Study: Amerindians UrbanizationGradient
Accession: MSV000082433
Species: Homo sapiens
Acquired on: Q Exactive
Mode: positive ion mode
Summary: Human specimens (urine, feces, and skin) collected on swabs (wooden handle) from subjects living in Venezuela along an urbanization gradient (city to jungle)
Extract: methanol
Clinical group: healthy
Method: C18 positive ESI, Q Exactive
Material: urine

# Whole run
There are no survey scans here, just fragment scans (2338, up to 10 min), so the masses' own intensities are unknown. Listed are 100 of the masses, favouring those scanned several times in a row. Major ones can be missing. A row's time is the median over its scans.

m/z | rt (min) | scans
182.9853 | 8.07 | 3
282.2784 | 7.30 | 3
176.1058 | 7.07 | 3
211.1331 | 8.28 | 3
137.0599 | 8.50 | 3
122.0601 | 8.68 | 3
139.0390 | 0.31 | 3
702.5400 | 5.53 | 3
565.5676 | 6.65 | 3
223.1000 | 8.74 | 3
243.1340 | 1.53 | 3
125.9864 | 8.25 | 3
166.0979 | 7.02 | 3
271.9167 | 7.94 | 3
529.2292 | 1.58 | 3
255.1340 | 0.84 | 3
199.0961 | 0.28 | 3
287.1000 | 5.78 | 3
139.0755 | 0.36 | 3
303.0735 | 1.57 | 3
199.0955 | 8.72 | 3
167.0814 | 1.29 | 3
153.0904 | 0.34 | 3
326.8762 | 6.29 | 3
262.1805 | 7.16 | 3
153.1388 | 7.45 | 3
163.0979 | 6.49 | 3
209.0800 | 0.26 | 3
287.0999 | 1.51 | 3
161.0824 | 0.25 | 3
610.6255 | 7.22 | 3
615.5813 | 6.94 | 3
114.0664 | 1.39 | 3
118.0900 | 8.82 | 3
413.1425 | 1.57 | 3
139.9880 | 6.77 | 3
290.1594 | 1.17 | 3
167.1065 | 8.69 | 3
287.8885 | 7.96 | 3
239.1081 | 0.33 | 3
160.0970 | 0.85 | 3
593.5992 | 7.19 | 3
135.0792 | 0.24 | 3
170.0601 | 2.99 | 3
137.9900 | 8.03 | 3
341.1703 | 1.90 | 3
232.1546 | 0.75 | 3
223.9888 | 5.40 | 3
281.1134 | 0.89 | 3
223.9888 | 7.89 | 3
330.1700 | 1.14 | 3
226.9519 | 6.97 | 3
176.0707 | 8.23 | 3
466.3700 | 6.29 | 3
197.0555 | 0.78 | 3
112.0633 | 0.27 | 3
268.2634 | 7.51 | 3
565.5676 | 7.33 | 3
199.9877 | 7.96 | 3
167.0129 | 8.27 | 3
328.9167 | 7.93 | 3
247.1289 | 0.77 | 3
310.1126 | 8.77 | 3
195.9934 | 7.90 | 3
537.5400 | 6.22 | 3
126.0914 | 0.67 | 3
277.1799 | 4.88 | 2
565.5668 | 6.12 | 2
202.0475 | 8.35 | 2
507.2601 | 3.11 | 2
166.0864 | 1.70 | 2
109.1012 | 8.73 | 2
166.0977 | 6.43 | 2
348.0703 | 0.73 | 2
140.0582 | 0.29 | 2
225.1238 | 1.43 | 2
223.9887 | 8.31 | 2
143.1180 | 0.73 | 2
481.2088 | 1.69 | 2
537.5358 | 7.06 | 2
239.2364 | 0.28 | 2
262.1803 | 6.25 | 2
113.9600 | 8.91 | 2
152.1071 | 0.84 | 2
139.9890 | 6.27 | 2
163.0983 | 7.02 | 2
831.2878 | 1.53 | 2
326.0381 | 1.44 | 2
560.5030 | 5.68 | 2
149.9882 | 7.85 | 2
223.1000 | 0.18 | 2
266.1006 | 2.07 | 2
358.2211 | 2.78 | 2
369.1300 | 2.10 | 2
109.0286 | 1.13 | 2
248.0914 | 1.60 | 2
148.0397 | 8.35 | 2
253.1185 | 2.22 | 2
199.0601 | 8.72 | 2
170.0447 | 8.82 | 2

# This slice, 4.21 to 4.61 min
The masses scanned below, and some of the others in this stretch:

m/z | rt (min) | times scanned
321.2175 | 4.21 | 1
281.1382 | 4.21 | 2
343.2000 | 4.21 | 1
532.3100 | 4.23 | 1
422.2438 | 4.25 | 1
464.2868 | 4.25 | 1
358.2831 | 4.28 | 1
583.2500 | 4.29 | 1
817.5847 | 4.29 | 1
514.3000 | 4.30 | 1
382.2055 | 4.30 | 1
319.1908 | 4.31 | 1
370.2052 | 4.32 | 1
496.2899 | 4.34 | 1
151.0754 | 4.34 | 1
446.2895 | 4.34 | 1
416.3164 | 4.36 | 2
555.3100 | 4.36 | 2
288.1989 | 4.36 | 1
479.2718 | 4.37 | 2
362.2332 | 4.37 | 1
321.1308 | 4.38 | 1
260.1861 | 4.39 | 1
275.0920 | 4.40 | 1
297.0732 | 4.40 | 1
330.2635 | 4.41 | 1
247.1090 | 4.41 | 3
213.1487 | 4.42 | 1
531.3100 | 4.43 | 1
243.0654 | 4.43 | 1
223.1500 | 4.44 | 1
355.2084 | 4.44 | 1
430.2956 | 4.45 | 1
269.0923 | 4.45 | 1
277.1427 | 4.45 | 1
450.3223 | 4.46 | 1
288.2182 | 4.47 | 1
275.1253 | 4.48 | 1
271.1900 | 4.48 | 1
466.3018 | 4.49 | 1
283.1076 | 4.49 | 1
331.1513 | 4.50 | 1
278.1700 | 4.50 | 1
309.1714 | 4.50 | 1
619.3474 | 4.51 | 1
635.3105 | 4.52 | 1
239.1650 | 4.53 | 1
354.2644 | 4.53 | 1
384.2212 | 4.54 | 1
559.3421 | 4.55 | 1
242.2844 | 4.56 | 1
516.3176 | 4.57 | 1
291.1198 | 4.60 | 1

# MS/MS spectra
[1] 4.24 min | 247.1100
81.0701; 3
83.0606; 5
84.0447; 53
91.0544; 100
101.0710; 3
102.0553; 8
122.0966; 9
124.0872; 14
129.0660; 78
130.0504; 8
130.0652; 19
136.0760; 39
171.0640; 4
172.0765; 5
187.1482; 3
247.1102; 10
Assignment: Likely Antineoplaston A10, O=C1CCC(NC(=O)Cc2ccccc2)C(=O)N1 (C13H14N2O3, [M+H]+). Likely class: Carboxylic acids and derivatives.
Possible structures (probability): Antineoplaston A10, O=C1CCC(NC(=O)Cc2ccccc2)C(=O)N1 as [M+H]+: 77%; Phenylacetylglutamine, NC(=O)CCC(NC(=O)Cc1ccccc1)C(=O)O as [M+H-H2O]+: 14%; none of these: 9%
Peak assignments: m/z 247.1102 C13H15N2O3+ precursor; m/z 172.0765 C11H10NO+ (loss of C2H5NO2); m/z 136.0760 C8H10NO+ from *NC(=O)Cc1ccccc1; m/z 130.0652 C9H8N+; m/z 130.0504 C5H8NO3+; m/z 129.0660 C5H9N2O2+ from *NC1CCC(=O)NC1=O; m/z 122.0966 C8H12N+; m/z 102.0553 C4H8NO2+; m/z 91.0544 C7H7+ benzyl/tropylium; m/z 84.0447 C4H6NO+; m/z 83.0606 C4H7N2+

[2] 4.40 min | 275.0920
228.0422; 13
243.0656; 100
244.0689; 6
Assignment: Tentative composition C15H15O5+.
Peak assignments: m/z 243.0656 C14H11O4+ (loss of CH4O); m/z 228.0422 C13H8O4+•

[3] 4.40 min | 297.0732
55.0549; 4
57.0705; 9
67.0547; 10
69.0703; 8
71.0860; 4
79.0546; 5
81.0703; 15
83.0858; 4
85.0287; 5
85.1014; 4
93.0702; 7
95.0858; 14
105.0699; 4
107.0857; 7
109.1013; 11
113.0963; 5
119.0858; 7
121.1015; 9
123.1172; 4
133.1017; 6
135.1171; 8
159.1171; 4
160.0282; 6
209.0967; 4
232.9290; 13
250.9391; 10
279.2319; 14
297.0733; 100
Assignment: Tentative composition C15H14NaO5+.

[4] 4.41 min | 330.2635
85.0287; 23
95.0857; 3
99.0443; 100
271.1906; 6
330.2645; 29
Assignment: Level 3: related to CAR 10:0, with +CH2 (+14.0157 Da). 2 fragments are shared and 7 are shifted. Formula C18H35NO4, [M+H]+. Treat the relationship as a lead only.
Peak assignments: m/z 330.2645 C18H36NO4+ precursor; m/z 99.0443 C5H7O2+; m/z 95.0857 C7H11+; m/z 85.0287 C4H5O2+

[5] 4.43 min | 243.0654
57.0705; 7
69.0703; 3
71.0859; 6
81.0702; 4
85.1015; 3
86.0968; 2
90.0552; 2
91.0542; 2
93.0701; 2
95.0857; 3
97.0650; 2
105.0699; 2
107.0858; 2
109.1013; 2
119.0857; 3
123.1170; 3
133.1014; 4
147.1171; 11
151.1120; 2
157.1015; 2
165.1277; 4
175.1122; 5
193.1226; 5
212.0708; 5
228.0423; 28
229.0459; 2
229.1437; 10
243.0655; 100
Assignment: C14H11O4+; most likely C14H10O4 as [M+H]+. No structure assigned.

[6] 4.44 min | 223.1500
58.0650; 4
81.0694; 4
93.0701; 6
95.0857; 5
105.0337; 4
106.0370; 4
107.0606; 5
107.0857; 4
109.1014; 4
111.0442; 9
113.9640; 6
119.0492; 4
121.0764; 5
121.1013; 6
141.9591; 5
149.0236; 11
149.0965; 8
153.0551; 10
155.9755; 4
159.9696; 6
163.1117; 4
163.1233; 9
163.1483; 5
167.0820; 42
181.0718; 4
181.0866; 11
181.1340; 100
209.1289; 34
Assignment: Small ions: 163.1483 C12H19+, 121.1013 C9H13+, 95.0857 C7H11+, 93.0701 C7H9+. Formula: undetermined. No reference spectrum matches.

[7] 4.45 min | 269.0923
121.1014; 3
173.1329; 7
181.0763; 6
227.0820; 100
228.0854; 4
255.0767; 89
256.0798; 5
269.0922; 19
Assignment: C15H13N2O3+; most likely C15H12N2O3 as [M+H]+. No structure assigned. Likely class: Harmala alkaloids.
Possible structures for C15H12N2O3 [M+H]+ (probability): COC(=O)c1cc2c([nH]c3ccccc32)c(C(C)=O)n1: 25%; COC(=O)c1cc2c([nH]c3ccccc32)c(C=CO)n1 (in silico): 5%; COC(=O)c1nc(C=O)c2[nH]c3ccccc3c2c1C: 5%; none of these: 65%
Peak assignments: m/z 269.0922 C15H13N2O3+ precursor; m/z 255.0767 C14H11N2O3+ (loss of CH2); m/z 227.0820 C13H11N2O2+ (loss of C2H2O); m/z 181.0763 C12H9N2+ (loss of C3H4O3)

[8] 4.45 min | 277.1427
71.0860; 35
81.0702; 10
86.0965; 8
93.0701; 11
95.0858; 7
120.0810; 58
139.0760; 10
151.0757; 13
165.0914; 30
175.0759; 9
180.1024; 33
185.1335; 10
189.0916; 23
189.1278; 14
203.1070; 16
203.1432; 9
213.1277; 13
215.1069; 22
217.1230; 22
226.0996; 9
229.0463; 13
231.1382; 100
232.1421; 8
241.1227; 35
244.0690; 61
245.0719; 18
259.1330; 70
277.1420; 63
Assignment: Losses from the precursor: H2O to 259.1330, 2 H2O to 241.1227, CH2O2 to 231.1382, CH2O2 + H2O to 213.1277. Small ions: 120.0810 C8H10N+, 95.0858 C7H11+, 93.0701 C7H9+, 86.0965 C5H12N+, 81.0702 C6H9+, 71.0860 C5H11+. Commonly read as 120.0810 (phenylalanine immonium), though other structures fit. Formula: undetermined. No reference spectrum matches.

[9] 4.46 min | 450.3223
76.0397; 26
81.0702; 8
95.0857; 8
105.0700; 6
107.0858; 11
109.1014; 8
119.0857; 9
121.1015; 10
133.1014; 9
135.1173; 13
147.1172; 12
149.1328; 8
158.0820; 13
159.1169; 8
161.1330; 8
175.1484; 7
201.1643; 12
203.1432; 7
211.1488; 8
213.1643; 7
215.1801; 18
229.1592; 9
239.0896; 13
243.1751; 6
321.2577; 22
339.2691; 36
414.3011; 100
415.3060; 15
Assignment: Level 2: Glycoursodeoxycholic acid | C26H43NO5 | [M+H]+ | CC(CCC(=O)NCC(=O)O)C1CCC2C3C(O)CC4CC(O)CCC4(C)C3CCC12C The isomer glycodeoxycholic acid (CC(CCC(=O)NCC(=O)O)C1CCC2C3CCC4CC(O)CCC4(C)C3CC(O)C12C) fits about as well.
Peak assignments: m/z 414.3011 C26H40NO3+ (loss of 2 H2O); m/z 339.2691 C24H35O+; m/z 321.2577 C24H33+; m/z 229.1592 C16H21O+; m/z 215.1801 C16H23+; m/z 213.1643 C16H21+; m/z 211.1488 C16H19+; m/z 203.1432 C14H19O+; m/z 201.1643 C15H21+; m/z 175.1484 C13H19+; m/z 161.1330 C12H17+; m/z 159.1169 C12H15+; m/z 158.0820 C7H12NO3+; m/z 149.1328 C11H17+; m/z 147.1172 C11H15+; m/z 135.1173 C10H15+; m/z 133.1014 C10H13+; m/z 121.1015 C9H13+; m/z 119.0857 C9H11+; m/z 109.1014 C8H13+; m/z 107.0858 C8H11+; m/z 105.0700 C8H9+; m/z 95.0857 C7H11+; m/z 81.0702 C6H9+; m/z 76.0397 C2H6NO2+

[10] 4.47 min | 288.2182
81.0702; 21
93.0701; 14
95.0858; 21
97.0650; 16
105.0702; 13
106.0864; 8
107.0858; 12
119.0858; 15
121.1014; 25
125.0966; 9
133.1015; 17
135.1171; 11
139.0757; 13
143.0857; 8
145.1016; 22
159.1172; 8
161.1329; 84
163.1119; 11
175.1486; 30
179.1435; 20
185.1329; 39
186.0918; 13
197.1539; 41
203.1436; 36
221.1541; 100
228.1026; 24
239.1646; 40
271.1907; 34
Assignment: C15H30NO4+; most likely C15H26O4 as [M+NH4]+. No structure assigned.
Peak assignments: m/z 271.1907 C15H27O4+ (loss of NH3); m/z 239.1646 C14H23O3+; m/z 221.1541 C14H21O2+; m/z 203.1436 C14H19O+; m/z 197.1539 C12H21O2+ (loss of C3H9NO2); m/z 185.1329 C14H17+; m/z 179.1435 C12H19O+; m/z 175.1486 C13H19+; m/z 161.1329 C12H17+; m/z 159.1172 C12H15+; m/z 145.1016 C11H13+; m/z 143.0857 C11H11+; m/z 139.0757 C8H11O2+; m/z 135.1171 C10H15+; m/z 133.1015 C10H13+; m/z 125.0966 C8H13O+; m/z 121.1014 C9H13+; m/z 119.0858 C9H11+; m/z 107.0858 C8H11+; m/z 105.0702 C8H9+; m/z 97.0650 C6H9O+; m/z 95.0858 C7H11+; m/z 93.0701 C7H9+; m/z 81.0702 C6H9+

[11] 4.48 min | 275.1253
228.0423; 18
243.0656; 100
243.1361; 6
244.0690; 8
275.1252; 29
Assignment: Tentative composition C14H20NaO4+. Some main peaks are unassigned, so the spectrum may be mixed.

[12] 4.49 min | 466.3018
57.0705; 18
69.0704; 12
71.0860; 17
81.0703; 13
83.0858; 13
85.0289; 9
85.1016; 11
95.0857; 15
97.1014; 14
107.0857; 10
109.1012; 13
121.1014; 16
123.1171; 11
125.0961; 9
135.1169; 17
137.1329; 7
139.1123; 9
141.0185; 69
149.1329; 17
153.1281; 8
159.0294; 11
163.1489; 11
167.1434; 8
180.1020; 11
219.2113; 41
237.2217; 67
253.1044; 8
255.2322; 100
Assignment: C22H44NO9+; most likely C22H40O9 as [M+NH4]+. No structure assigned.
Peak assignments: m/z 255.2322 C16H31O2+; m/z 237.2217 C16H29O+; m/z 219.2113 C16H27+; m/z 180.1020 C10H14NO2+; m/z 167.1434 C11H19O+; m/z 163.1489 C12H19+; m/z 159.0294 C6H7O5+; m/z 153.1281 C10H17O+; m/z 149.1329 C11H17+; m/z 141.0185 C6H5O4+; m/z 139.1123 C9H15O+; m/z 137.1329 C10H17+; m/z 135.1169 C10H15+; m/z 125.0961 C8H13O+; m/z 123.1171 C9H15+; m/z 121.1014 C9H13+; m/z 109.1012 C8H13+; m/z 107.0857 C8H11+; m/z 97.1014 C7H13+; m/z 95.0857 C7H11+; m/z 85.1016 C6H13+; m/z 85.0289 C4H5O2+; m/z 83.0858 C6H11+; m/z 81.0703 C6H9+; m/z 71.0860 C5H11+; m/z 69.0704 C5H9+; m/z 57.0705 C4H9+

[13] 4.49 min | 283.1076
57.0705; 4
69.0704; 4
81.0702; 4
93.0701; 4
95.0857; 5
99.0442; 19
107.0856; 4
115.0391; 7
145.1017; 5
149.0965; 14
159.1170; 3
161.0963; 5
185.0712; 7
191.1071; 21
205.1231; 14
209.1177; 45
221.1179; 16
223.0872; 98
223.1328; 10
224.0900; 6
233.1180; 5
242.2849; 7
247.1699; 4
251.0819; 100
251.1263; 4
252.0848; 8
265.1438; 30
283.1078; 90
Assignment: Losses from the precursor: CH4O to 251.0819, C2H4O2 to 223.0872. Small ions: 115.0391 C5H7O3+. Formula: undetermined. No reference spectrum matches.

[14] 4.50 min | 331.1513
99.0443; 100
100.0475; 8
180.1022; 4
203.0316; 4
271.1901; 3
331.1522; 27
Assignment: C17H24NaO5+; most likely C17H24O5 as [M+Na]+. No structure assigned. Another ion of the same compound would help confirm this.
Peak assignments: m/z 331.1522 C17H24NaO5+ precursor; m/z 203.0316 C9H8NaO4+; m/z 99.0443 C5H7O2+

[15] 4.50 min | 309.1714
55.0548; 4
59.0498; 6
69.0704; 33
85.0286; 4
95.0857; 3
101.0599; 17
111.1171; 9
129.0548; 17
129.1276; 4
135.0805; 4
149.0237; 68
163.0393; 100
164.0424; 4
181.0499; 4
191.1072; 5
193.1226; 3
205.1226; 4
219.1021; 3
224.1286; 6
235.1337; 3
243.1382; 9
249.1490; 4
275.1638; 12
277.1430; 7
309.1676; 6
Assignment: Appears at about the same time as scan 14, and the two masses fit one molecule, C17H24O5, as [M+Na]+ there and [M+H]+ here. The ion is then C17H25O5+.
Peak assignments: m/z 309.1676 C17H25O5+ precursor; m/z 277.1430 C16H21O4+ (loss of CH4O); m/z 243.1382 C16H19O2+; m/z 191.1072 C12H15O2+; m/z 181.0499 C9H9O4+; m/z 163.0393 C9H7O3+; m/z 149.0237 C8H5O3+; m/z 135.0805 C9H11O+; m/z 129.0548 C6H9O3+; m/z 111.1171 C8H15+; m/z 101.0599 C5H9O2+; m/z 85.0286 C4H5O2+; m/z 69.0704 C5H9+; m/z 59.0498 C3H7O+

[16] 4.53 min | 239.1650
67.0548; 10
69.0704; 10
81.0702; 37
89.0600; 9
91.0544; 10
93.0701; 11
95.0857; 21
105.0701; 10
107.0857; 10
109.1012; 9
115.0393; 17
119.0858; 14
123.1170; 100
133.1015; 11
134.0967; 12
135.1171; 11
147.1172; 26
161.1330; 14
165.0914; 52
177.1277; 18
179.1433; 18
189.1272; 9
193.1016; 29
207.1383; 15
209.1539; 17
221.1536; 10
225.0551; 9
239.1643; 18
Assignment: Composition C14H23O3+; not identified further.
Peak assignments: m/z 239.1643 C14H23O3+ precursor; m/z 221.1536 C14H21O2+ (loss of H2O); m/z 209.1539 C13H21O2+ (loss of CH2O); m/z 207.1383 C13H19O2+ (loss of CH4O); m/z 189.1272 C13H17O+; m/z 179.1433 C12H19O+ (loss of C2H4O2); m/z 177.1277 C12H17O+ (loss of C2H6O2); m/z 165.0914 C10H13O2+ (loss of C4H10O); m/z 161.1330 C12H17+ (loss of C2H6O3); m/z 147.1172 C11H15+ (loss of C3H8O3); m/z 135.1171 C10H15+; m/z 133.1015 C10H13+; m/z 123.1170 C9H15+; m/z 119.0858 C9H11+; m/z 115.0393 C5H7O3+; m/z 109.1012 C8H13+; m/z 107.0857 C8H11+; m/z 105.0701 C8H9+; m/z 95.0857 C7H11+; m/z 93.0701 C7H9+; m/z 91.0544 C7H7+; m/z 81.0702 C6H9+; m/z 69.0704 C5H9+; m/z 67.0548 C5H7+

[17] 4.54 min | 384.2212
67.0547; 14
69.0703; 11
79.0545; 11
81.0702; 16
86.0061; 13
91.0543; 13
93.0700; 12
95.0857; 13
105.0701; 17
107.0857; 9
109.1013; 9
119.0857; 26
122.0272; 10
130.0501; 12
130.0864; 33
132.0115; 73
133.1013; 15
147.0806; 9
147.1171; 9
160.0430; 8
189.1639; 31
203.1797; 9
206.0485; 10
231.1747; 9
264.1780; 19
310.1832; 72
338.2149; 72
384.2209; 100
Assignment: C20H34NO4S+; most likely C20H33NO4S as [M+H]+. No structure assigned.
Peak assignments: m/z 384.2209 C20H34NO4S+ precursor; m/z 338.2149 C19H32NO2S+ (loss of CH2O2); m/z 310.1832 C17H28NO2S+ (loss of C3H6O2); m/z 264.1780 C16H26NS+; m/z 231.1747 C16H23O+; m/z 206.0485 C7H12NO4S+; m/z 203.1797 C15H23+; m/z 189.1639 C14H21+; m/z 160.0430 C6H10NO2S+; m/z 147.1171 C11H15+; m/z 147.0806 C10H11O+; m/z 133.1013 C10H13+; m/z 132.0115 C4H6NO2S+; m/z 130.0864 C6H12NO2+; m/z 130.0501 C5H8NO3+; m/z 122.0272 C3H8NO2S+; m/z 119.0857 C9H11+; m/z 109.1013 C8H13+; m/z 107.0857 C8H11+; m/z 105.0701 C8H9+; m/z 95.0857 C7H11+; m/z 93.0700 C7H9+; m/z 91.0543 C7H7+; m/z 86.0061 C3H4NS+; m/z 81.0702 C6H9+; m/z 79.0545 C6H7+; m/z 69.0703 C5H9+; m/z 67.0547 C5H7+

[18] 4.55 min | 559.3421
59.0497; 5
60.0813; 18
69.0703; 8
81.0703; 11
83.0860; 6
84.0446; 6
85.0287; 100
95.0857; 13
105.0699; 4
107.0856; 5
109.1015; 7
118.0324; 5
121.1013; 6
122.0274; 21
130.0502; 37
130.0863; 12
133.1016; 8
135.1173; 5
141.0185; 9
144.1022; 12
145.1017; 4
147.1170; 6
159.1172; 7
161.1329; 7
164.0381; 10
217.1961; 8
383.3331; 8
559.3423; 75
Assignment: Small ions: 161.1329 C12H17+, 159.1172 C12H15+, 147.1170 C11H15+, 133.1016 C10H13+, 130.0502 C5H8NO3+, 121.1013 C9H13+, 109.1015 C8H13+, 95.0857 C7H11+, 85.0287 C4H5O2+, 84.0446 C4H6NO+, 83.0860 C6H11+, 81.0703 C6H9+, 69.0703 C5H9+, 60.0813 C3H10N+. Commonly read as 85.0287 (the acylcarnitine marker), though other structures fit. Formula: undetermined. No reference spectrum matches.

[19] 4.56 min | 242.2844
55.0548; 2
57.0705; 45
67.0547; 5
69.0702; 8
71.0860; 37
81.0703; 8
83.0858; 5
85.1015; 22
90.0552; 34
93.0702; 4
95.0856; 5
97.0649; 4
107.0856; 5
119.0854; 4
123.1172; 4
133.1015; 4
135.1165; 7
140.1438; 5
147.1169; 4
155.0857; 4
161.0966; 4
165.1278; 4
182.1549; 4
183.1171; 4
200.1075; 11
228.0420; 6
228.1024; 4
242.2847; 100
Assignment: Composition C16H36N+; not identified further.
Peak assignments: m/z 242.2847 C16H36N+ precursor; m/z 85.1015 C6H13+; m/z 83.0858 C6H11+; m/z 71.0860 C5H11+; m/z 69.0702 C5H9+; m/z 57.0705 C4H9+; m/z 55.0548 C4H7+

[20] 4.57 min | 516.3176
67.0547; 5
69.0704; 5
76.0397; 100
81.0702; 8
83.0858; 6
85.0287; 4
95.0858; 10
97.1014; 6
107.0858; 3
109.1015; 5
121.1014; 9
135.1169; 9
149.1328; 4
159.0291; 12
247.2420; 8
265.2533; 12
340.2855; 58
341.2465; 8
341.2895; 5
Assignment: Composition C26H46NO9+; not identified further.
Peak assignments: m/z 341.2465 C23H33O2+; m/z 340.2855 C20H38NO3+; m/z 265.2533 C18H33O+; m/z 247.2420 C18H31+; m/z 159.0291 C6H7O5+; m/z 149.1328 C11H17+; m/z 135.1169 C10H15+; m/z 121.1014 C9H13+; m/z 109.1015 C8H13+; m/z 97.1014 C7H13+; m/z 95.0858 C7H11+; m/z 83.0858 C6H11+; m/z 81.0702 C6H9+; m/z 76.0397 C2H6NO2+; m/z 69.0704 C5H9+; m/z 67.0547 C5H7+

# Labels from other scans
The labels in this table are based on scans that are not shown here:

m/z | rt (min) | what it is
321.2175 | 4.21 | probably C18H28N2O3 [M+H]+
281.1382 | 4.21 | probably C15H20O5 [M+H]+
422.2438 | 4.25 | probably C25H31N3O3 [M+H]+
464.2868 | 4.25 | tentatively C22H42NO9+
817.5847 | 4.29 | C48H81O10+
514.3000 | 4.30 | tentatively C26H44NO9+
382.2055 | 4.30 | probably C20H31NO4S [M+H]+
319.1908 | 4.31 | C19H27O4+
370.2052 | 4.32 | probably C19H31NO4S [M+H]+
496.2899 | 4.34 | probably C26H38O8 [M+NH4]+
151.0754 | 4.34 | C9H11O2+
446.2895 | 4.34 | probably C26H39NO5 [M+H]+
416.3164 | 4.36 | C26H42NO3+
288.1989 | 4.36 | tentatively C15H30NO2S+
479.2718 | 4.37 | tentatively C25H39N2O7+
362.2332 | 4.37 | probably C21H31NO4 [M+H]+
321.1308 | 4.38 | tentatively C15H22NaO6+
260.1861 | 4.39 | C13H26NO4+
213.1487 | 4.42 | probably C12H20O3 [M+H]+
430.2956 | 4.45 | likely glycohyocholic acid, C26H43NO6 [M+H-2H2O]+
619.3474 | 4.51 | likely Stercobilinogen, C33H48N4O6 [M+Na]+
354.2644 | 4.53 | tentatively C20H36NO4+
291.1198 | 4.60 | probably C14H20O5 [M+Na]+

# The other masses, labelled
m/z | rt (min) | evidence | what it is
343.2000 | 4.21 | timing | probably [M+Na]+ of the molecule that gives 321.2175 (C18H28N2O3)
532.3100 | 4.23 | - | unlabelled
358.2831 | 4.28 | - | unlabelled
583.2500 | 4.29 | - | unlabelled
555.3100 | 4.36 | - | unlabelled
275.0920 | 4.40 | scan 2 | tentatively C15H15O5+
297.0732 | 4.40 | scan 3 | tentatively C15H14NaO5+
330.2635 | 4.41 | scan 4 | probably C18H35NO4 [M+H]+
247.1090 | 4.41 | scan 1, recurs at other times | likely Antineoplaston A10, C13H14N2O3 [M+H]+ (perhaps background, or a peak's tail)
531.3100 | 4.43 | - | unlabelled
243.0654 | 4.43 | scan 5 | probably C14H10O4 [M+H]+
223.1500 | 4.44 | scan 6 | unlabelled
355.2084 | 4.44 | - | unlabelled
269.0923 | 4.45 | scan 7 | probably C15H12N2O3 [M+H]+
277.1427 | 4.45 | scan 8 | unlabelled
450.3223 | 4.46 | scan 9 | putatively Glycoursodeoxycholic acid or an isomer, C26H43NO5 [M+H]+
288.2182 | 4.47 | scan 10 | probably C15H26O4 [M+NH4]+
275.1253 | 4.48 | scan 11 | tentatively C14H20NaO4+ (the spectrum may be mixed)
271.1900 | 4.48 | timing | probably [M+H]+ of the molecule that gives 288.2182 (C15H26O4)
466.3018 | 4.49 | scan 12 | probably C22H40O9 [M+NH4]+
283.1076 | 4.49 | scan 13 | unlabelled
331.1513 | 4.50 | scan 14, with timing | probably [M+Na]+ of the molecule that gives 309.1714 (C17H24O5)
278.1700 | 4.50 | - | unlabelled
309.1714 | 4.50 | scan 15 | probably C17H24O5 [M+H]+
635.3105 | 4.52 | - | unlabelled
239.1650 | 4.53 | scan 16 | C14H23O3+
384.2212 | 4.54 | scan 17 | probably C20H33NO4S [M+H]+
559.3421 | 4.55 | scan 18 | unlabelled
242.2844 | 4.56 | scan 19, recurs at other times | C16H36N+ (perhaps background, or a peak's tail)
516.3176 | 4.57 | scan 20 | C26H46NO9+

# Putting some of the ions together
- At 4.21 min, 2 masses probably come from one molecule, C18H28N2O3: 321.2175 [M+H]+ and 343.2000 [M+Na]+.
- At 4.47 min, 2 masses probably come from one molecule, C15H26O4: 288.2182 [M+NH4]+ and 271.1900 [M+H]+.
- At 4.50 min, 2 masses probably come from one molecule, C17H24O5: 309.1714 [M+H]+ and 331.1513 [M+Na]+.